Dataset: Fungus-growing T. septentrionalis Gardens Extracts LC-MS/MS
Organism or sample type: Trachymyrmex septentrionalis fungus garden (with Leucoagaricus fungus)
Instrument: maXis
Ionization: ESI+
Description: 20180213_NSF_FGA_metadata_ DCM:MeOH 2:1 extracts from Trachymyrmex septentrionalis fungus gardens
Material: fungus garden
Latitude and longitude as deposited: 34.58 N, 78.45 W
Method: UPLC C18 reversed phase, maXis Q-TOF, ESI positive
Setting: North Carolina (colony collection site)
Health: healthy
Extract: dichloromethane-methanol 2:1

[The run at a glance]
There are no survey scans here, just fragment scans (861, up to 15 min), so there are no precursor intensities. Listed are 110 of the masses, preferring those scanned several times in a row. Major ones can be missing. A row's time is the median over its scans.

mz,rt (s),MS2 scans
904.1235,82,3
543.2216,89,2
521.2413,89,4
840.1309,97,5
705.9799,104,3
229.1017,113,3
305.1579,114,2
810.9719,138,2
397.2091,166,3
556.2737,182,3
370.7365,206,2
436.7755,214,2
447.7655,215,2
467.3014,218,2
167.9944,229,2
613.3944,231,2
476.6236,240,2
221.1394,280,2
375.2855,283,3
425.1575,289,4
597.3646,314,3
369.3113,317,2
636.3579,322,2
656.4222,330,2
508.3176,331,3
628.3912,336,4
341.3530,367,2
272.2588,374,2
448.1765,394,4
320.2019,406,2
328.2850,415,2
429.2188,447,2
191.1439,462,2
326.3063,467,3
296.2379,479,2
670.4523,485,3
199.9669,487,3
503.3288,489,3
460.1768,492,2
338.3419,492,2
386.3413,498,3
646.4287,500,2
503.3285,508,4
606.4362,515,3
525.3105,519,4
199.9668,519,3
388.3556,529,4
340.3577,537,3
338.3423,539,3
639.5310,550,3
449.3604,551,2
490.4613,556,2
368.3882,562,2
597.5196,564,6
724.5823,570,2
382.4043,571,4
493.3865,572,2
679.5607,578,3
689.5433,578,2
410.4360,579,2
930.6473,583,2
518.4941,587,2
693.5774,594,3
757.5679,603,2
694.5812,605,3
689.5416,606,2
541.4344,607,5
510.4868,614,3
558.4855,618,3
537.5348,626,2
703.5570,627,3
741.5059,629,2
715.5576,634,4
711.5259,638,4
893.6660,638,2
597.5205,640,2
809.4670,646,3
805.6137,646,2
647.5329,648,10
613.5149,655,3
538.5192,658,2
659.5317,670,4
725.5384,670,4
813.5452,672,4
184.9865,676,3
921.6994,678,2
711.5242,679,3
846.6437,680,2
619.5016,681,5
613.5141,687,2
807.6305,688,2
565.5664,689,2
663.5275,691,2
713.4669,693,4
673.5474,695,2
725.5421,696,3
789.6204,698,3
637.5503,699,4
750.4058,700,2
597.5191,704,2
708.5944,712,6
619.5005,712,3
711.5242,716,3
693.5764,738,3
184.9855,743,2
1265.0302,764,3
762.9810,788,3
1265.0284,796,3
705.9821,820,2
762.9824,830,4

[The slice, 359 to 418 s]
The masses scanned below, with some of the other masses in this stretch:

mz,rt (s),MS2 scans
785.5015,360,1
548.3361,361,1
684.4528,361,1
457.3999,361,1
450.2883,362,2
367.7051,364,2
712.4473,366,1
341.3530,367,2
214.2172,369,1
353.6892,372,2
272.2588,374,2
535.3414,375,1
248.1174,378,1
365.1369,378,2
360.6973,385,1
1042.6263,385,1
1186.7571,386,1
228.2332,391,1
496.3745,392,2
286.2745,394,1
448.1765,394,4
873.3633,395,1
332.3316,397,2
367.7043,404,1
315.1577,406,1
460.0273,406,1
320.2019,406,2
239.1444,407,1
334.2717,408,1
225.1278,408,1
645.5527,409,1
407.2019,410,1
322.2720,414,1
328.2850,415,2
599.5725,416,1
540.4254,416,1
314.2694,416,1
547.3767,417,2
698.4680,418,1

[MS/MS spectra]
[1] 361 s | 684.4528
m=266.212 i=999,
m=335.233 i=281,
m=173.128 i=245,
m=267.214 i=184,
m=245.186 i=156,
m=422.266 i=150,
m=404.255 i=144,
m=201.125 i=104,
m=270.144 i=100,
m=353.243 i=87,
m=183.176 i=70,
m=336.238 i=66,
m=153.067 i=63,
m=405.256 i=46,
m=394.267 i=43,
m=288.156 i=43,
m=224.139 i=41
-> C34H62N5O9+; most likely C34H61N5O9 as [M+H]+. No structure assigned. Class: Peptidomimetics.
Peak formulas, by exact mass:
- m/z 153.067 C7H9N2O2+
- m/z 173.128 C8H17N2O2+
- m/z 201.125 C9H17N2O3+
- m/z 224.139 C11H18N3O2+
- m/z 245.186 C12H25N2O3+
- m/z 266.212 C16H28NO2+
- m/z 270.144 C12H20N3O4+
- m/z 288.156 C12H22N3O5+
- m/z 335.233 C19H31N2O3+
- m/z 353.243 C19H33N2O4+
- m/z 404.255 C22H34N3O4+
- m/z 422.266 C22H36N3O5+
Structure candidates for C34H61N5O9 [M+H]+, most likely first:
- 10% Stephensiolide K, CCCCCCCCCCCC(=O)NC1C(=O)NC(CO)C(=O)NC(CO)C(=O)NC(C(C)CC)C(=O)NC(C(C)CC)C(=O)OC1C
- 90% none of these

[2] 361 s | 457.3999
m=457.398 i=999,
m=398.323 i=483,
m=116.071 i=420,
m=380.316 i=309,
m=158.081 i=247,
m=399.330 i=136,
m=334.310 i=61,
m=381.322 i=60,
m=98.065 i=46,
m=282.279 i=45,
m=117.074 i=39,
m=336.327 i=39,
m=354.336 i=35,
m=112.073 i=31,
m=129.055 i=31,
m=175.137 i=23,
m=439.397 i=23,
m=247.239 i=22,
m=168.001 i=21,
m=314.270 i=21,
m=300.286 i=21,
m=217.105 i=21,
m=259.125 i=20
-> Tentative composition C26H53N2O4+.
Peak formulas, by exact mass:
- m/z 116.071 C5H10NO2+
- m/z 129.055 C6H9O3+
- m/z 158.081 C7H12NO3+
- m/z 247.239 C13H31N2O2+
- m/z 282.279 C18H36NO+
- m/z 314.270 C18H36NO3+
- m/z 336.327 C22H42NO+
- m/z 354.336 C22H44NO2+
- m/z 380.316 C23H42NO3+
- m/z 457.398 C26H53N2O4+ precursor

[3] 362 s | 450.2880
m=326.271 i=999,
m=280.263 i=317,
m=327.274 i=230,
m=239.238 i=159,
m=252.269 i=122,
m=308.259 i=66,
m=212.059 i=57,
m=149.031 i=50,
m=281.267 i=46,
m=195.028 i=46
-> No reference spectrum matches. Tentative formulas, best first: C22H44NO6S+ 0.38.

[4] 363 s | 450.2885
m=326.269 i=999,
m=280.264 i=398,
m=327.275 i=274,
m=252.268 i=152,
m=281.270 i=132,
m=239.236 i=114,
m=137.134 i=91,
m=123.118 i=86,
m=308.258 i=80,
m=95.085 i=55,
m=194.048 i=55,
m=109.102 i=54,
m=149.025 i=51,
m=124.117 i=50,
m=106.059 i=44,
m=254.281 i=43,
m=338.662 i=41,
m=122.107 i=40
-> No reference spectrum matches. Tentative formulas, best first: C22H44NO6S+ 0.40. Low-mass fragments fit 123.118 C9H15+, 109.102 C8H13+.

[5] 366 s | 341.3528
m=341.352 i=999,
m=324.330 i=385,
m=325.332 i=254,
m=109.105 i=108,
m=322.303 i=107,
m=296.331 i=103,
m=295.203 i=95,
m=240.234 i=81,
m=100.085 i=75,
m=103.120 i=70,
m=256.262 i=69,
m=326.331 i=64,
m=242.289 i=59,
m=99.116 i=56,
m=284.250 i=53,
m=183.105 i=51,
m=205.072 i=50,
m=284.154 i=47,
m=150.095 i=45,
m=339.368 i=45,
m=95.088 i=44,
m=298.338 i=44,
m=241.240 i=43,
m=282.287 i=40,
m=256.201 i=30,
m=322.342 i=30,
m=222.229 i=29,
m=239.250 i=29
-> C21H45N2O+; most likely C21H44N2O as [M+H]+. No structure assigned.

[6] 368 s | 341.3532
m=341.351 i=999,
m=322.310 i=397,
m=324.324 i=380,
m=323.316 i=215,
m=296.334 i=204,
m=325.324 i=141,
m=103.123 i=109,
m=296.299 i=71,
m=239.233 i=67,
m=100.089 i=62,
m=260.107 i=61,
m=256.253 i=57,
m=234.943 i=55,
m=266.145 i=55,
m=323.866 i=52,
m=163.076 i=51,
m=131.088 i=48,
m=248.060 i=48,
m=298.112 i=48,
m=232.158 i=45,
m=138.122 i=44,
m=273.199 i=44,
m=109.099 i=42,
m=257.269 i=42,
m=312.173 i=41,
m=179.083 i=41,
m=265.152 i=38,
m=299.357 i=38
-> Tentative composition C21H45N2O+.

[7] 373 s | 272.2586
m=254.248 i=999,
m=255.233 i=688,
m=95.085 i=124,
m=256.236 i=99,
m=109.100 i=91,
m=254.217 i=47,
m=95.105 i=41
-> C16H34NO2+; most likely C16H33NO2 as [M+H]+. No structure assigned. Class: Organonitrogen compounds.
Peak formulas, by exact mass:
- m/z 95.085 C7H11+
- m/z 109.100 C8H13+
- m/z 254.248 C16H32NO+
- m/z 255.233 C16H31O2+
Structure candidates for C16H33NO2 [M+H]+, most likely first:
- 17% Myristoyl Ethanolamide, CCCCCCCCCCCCCC(=O)NCCO
- 83% none of these

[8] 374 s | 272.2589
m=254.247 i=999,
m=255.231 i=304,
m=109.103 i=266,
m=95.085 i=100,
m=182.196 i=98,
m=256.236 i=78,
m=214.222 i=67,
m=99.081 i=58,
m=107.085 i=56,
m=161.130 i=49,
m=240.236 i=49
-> C16H34NO2+; most likely C16H33NO2 as [M+H]+. No structure assigned.
Peak formulas, by exact mass:
- m/z 95.085 C7H11+
- m/z 99.081 C6H11O+
- m/z 107.085 C8H11+
- m/z 254.247 C16H32NO+
- m/z 255.231 C16H31O2+

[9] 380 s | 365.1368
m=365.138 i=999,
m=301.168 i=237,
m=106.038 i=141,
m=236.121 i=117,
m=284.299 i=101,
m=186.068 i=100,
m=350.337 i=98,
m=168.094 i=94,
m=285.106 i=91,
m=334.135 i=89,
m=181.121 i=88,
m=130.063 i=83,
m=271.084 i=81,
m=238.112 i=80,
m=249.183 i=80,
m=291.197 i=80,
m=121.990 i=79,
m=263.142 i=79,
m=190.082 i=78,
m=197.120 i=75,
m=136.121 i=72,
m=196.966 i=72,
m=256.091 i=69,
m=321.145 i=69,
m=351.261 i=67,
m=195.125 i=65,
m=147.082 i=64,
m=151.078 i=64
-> Tentative composition C20H22NaO5+. This ion alone may not settle the call.

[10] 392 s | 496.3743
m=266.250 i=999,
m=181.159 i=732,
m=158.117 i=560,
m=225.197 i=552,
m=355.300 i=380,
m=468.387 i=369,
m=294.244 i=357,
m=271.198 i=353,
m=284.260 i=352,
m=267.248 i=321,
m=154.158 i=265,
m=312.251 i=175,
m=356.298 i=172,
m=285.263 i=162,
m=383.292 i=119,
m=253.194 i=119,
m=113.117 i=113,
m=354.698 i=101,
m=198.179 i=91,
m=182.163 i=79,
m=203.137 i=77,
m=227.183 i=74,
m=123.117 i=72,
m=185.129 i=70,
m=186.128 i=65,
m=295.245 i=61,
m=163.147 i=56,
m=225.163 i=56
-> C27H50N3O5+; most likely C27H49N3O5 as [M+H]+. No structure assigned.
Peak formulas, by exact mass:
- m/z 123.117 C9H15+
- m/z 154.158 C10H20N+
- m/z 158.117 C8H16NO2+
- m/z 181.159 C12H21O+
- m/z 185.129 C9H17N2O2+
- m/z 186.128 C13H16N+
- m/z 225.163 C17H21+
- m/z 225.197 C13H25N2O+
- m/z 253.194 C19H25+
- m/z 266.250 C17H32NO+
- m/z 284.260 C17H34NO2+
- m/z 294.244 C18H32NO2+
- m/z 312.251 C18H34NO3+
- m/z 355.300 C25H39O+

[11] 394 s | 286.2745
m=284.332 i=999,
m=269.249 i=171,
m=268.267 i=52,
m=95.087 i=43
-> Tentative composition C17H36NO2+. Some main peaks are unassigned, so the spectrum may be mixed.

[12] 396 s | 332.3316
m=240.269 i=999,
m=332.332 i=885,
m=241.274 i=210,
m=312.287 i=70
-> Likely Benzyl-dimethyl-tetradecylammonium, CCCCCCCCCCCCCC[N+](C)(C)Cc1ccccc1 or a close isomer (C23H42N, [M]+). A better scan would help confirm this.
Peak formulas, by exact mass:
- m/z 240.269 C16H34N+
- m/z 332.332 C23H42N+ precursor
Structure candidates for C23H42N [M]+, most likely first:
- 35% Benzyl-dimethyl-tetradecylammonium, CCCCCCCCCCCCCC[N+](C)(C)Cc1ccccc1
- 65% none of these

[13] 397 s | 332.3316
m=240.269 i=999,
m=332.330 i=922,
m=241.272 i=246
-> [M]+ of C23H42N: Benzyl-dimethyl-tetradecylammonium, CCCCCCCCCCCCCC[N+](C)(C)Cc1ccccc1, or an isomer much like it.
Peak formulas, by exact mass:
- m/z 240.269 C16H34N+
- m/z 332.330 C23H42N+ precursor

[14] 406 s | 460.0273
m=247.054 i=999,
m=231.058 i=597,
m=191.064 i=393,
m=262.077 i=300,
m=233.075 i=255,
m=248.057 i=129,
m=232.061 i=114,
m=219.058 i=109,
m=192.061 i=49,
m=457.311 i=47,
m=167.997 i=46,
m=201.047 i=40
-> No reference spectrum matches. No formula scored well.

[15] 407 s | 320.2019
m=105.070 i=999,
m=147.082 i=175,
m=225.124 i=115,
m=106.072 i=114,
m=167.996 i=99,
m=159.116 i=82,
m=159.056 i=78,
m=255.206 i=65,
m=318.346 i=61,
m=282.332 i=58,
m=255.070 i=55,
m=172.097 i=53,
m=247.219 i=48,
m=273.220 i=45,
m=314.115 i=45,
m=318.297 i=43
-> Tentative composition C22H26NO+. A better scan would help confirm this.
Peak formulas, by exact mass:
- m/z 105.070 C8H9+
- m/z 159.116 C12H15+

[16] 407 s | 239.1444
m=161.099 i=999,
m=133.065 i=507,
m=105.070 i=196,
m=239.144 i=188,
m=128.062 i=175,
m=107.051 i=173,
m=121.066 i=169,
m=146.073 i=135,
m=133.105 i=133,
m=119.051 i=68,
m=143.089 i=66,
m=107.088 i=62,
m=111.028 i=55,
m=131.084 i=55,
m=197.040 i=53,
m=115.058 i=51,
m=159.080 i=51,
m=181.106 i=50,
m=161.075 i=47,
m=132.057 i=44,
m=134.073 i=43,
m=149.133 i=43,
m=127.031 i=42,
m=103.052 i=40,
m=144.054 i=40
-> Tentative composition C17H19O+. A better scan would help confirm this.

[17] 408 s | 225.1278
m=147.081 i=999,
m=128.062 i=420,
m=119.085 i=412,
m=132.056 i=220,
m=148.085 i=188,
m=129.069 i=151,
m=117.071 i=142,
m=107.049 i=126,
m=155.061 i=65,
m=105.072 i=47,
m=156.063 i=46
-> C16H17O+; most likely C16H16O as [M+H]+. No structure assigned.
Peak formulas, by exact mass:
- m/z 107.049 C7H7O+
- m/z 117.071 C9H9+
- m/z 119.085 C9H11+
- m/z 128.062 C10H8+•
- m/z 132.056 C9H8O+•
- m/z 147.081 C10H11O+

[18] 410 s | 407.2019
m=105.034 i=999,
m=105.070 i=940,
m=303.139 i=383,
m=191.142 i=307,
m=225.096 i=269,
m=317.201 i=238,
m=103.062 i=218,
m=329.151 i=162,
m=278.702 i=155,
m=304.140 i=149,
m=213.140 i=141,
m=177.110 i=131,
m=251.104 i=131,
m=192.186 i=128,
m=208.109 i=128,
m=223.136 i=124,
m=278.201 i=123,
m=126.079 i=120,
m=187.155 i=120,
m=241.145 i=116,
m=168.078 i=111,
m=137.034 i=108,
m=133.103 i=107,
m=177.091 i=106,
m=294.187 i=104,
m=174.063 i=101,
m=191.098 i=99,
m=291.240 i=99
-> C29H27O2+; most likely C29H26O2 as [M+H]+. No structure assigned. A better scan would help confirm this.
Peak formulas, by exact mass:
- m/z 105.034 C7H5O+
- m/z 105.070 C8H9+
- m/z 177.091 C11H13O2+
- m/z 191.142 C13H19O+
- m/z 303.139 C21H19O2+
- m/z 329.151 C23H21O2+

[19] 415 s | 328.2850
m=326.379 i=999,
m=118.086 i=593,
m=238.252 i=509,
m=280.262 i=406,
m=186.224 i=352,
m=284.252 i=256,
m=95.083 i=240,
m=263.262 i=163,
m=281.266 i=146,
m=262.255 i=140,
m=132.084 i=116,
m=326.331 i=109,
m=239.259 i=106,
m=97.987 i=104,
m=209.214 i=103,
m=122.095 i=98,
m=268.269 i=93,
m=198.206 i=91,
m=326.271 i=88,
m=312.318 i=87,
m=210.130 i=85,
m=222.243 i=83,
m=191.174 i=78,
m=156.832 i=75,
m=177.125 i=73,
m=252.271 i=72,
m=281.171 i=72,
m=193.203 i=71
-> C19H38NO3+; most likely C19H37NO3 as [M+H]+. No structure assigned.

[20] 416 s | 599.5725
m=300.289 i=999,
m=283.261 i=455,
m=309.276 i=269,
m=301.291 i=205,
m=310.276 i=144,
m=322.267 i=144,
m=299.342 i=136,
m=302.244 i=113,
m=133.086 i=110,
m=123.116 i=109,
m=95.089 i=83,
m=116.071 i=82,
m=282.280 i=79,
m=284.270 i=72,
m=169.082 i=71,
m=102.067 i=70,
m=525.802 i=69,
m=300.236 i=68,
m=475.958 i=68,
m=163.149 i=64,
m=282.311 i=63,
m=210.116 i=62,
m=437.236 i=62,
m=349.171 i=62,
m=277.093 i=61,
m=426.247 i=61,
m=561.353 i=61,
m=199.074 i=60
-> Composition C36H75N2O4+; not identified further. A better scan would help confirm this.
Peak formulas, by exact mass:
- m/z 116.071 C5H10NO2+
- m/z 123.116 C9H15+
- m/z 163.149 C12H19+
- m/z 282.280 C18H36NO+
- m/z 299.342 C19H43N2+
- m/z 300.289 C18H38NO2+
- m/z 310.276 C19H36NO2+

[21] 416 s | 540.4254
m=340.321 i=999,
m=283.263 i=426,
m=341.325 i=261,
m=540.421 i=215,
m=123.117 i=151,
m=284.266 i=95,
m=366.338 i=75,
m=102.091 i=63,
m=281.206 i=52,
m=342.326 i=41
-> C31H58NO6+; most likely C31H57NO6 as [M+H]+. No structure assigned.
Peak formulas, by exact mass:
- m/z 102.091 C5H12NO+
- m/z 123.117 C9H15+
- m/z 283.263 C18H35O2+
- m/z 340.321 C21H42NO2+
- m/z 366.338 C23H44NO2+
- m/z 540.421 C31H58NO6+ precursor
Structure candidates for C31H57NO6 [M+H]+, most likely first:
- 23% CCCCCCCCCCCCCCCC(=O)OCCN1C(C)(C)CC(OC(=O)CCC(=O)O)CC1(C)C (in silico)
- 77% none of these

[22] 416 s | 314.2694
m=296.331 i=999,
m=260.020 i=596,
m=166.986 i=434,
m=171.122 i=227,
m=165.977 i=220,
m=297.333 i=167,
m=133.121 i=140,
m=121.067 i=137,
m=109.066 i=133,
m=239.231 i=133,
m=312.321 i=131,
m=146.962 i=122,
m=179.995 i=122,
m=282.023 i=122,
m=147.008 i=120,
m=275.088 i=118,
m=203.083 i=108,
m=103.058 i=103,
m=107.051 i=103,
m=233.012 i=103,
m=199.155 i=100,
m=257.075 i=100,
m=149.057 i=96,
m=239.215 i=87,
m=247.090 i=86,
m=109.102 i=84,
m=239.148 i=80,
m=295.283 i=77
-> Tentative composition C18H36NO3+. Some main peaks are unassigned, so the spectrum may be mixed.

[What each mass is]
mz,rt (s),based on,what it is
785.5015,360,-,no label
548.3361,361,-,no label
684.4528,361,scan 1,probably C34H61N5O9 [M+H]+
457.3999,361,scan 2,tentatively C26H53N2O4+
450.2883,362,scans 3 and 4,no label
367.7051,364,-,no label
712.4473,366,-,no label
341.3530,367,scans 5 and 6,probably C21H44N2O [M+H]+
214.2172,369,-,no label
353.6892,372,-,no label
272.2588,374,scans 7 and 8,probably C16H33NO2 [M+H]+
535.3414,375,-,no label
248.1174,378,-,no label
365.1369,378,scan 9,tentatively C20H22NaO5+
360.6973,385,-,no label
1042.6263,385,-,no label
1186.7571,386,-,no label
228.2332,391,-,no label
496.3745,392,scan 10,probably C27H49N3O5 [M+H]+
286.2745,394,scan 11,tentatively C17H36NO2+ (the spectrum may be mixed)
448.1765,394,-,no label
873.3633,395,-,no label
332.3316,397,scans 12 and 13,"likely Benzyl-dimethyl-tetradecylammonium or an isomer, C23H42N [M]+, usually a lab contaminant"
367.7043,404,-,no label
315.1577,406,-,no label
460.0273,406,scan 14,no label
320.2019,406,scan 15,tentatively C22H26NO+
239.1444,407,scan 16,tentatively C17H19O+
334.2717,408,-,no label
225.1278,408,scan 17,probably C16H16O [M+H]+
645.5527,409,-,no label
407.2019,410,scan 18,probably C29H26O2 [M+H]+
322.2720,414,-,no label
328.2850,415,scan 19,probably C19H37NO3 [M+H]+
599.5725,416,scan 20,probably C36H75N2O4+
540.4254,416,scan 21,probably C31H57NO6 [M+H]+
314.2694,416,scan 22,tentatively C18H36NO3+ (the spectrum may be mixed)
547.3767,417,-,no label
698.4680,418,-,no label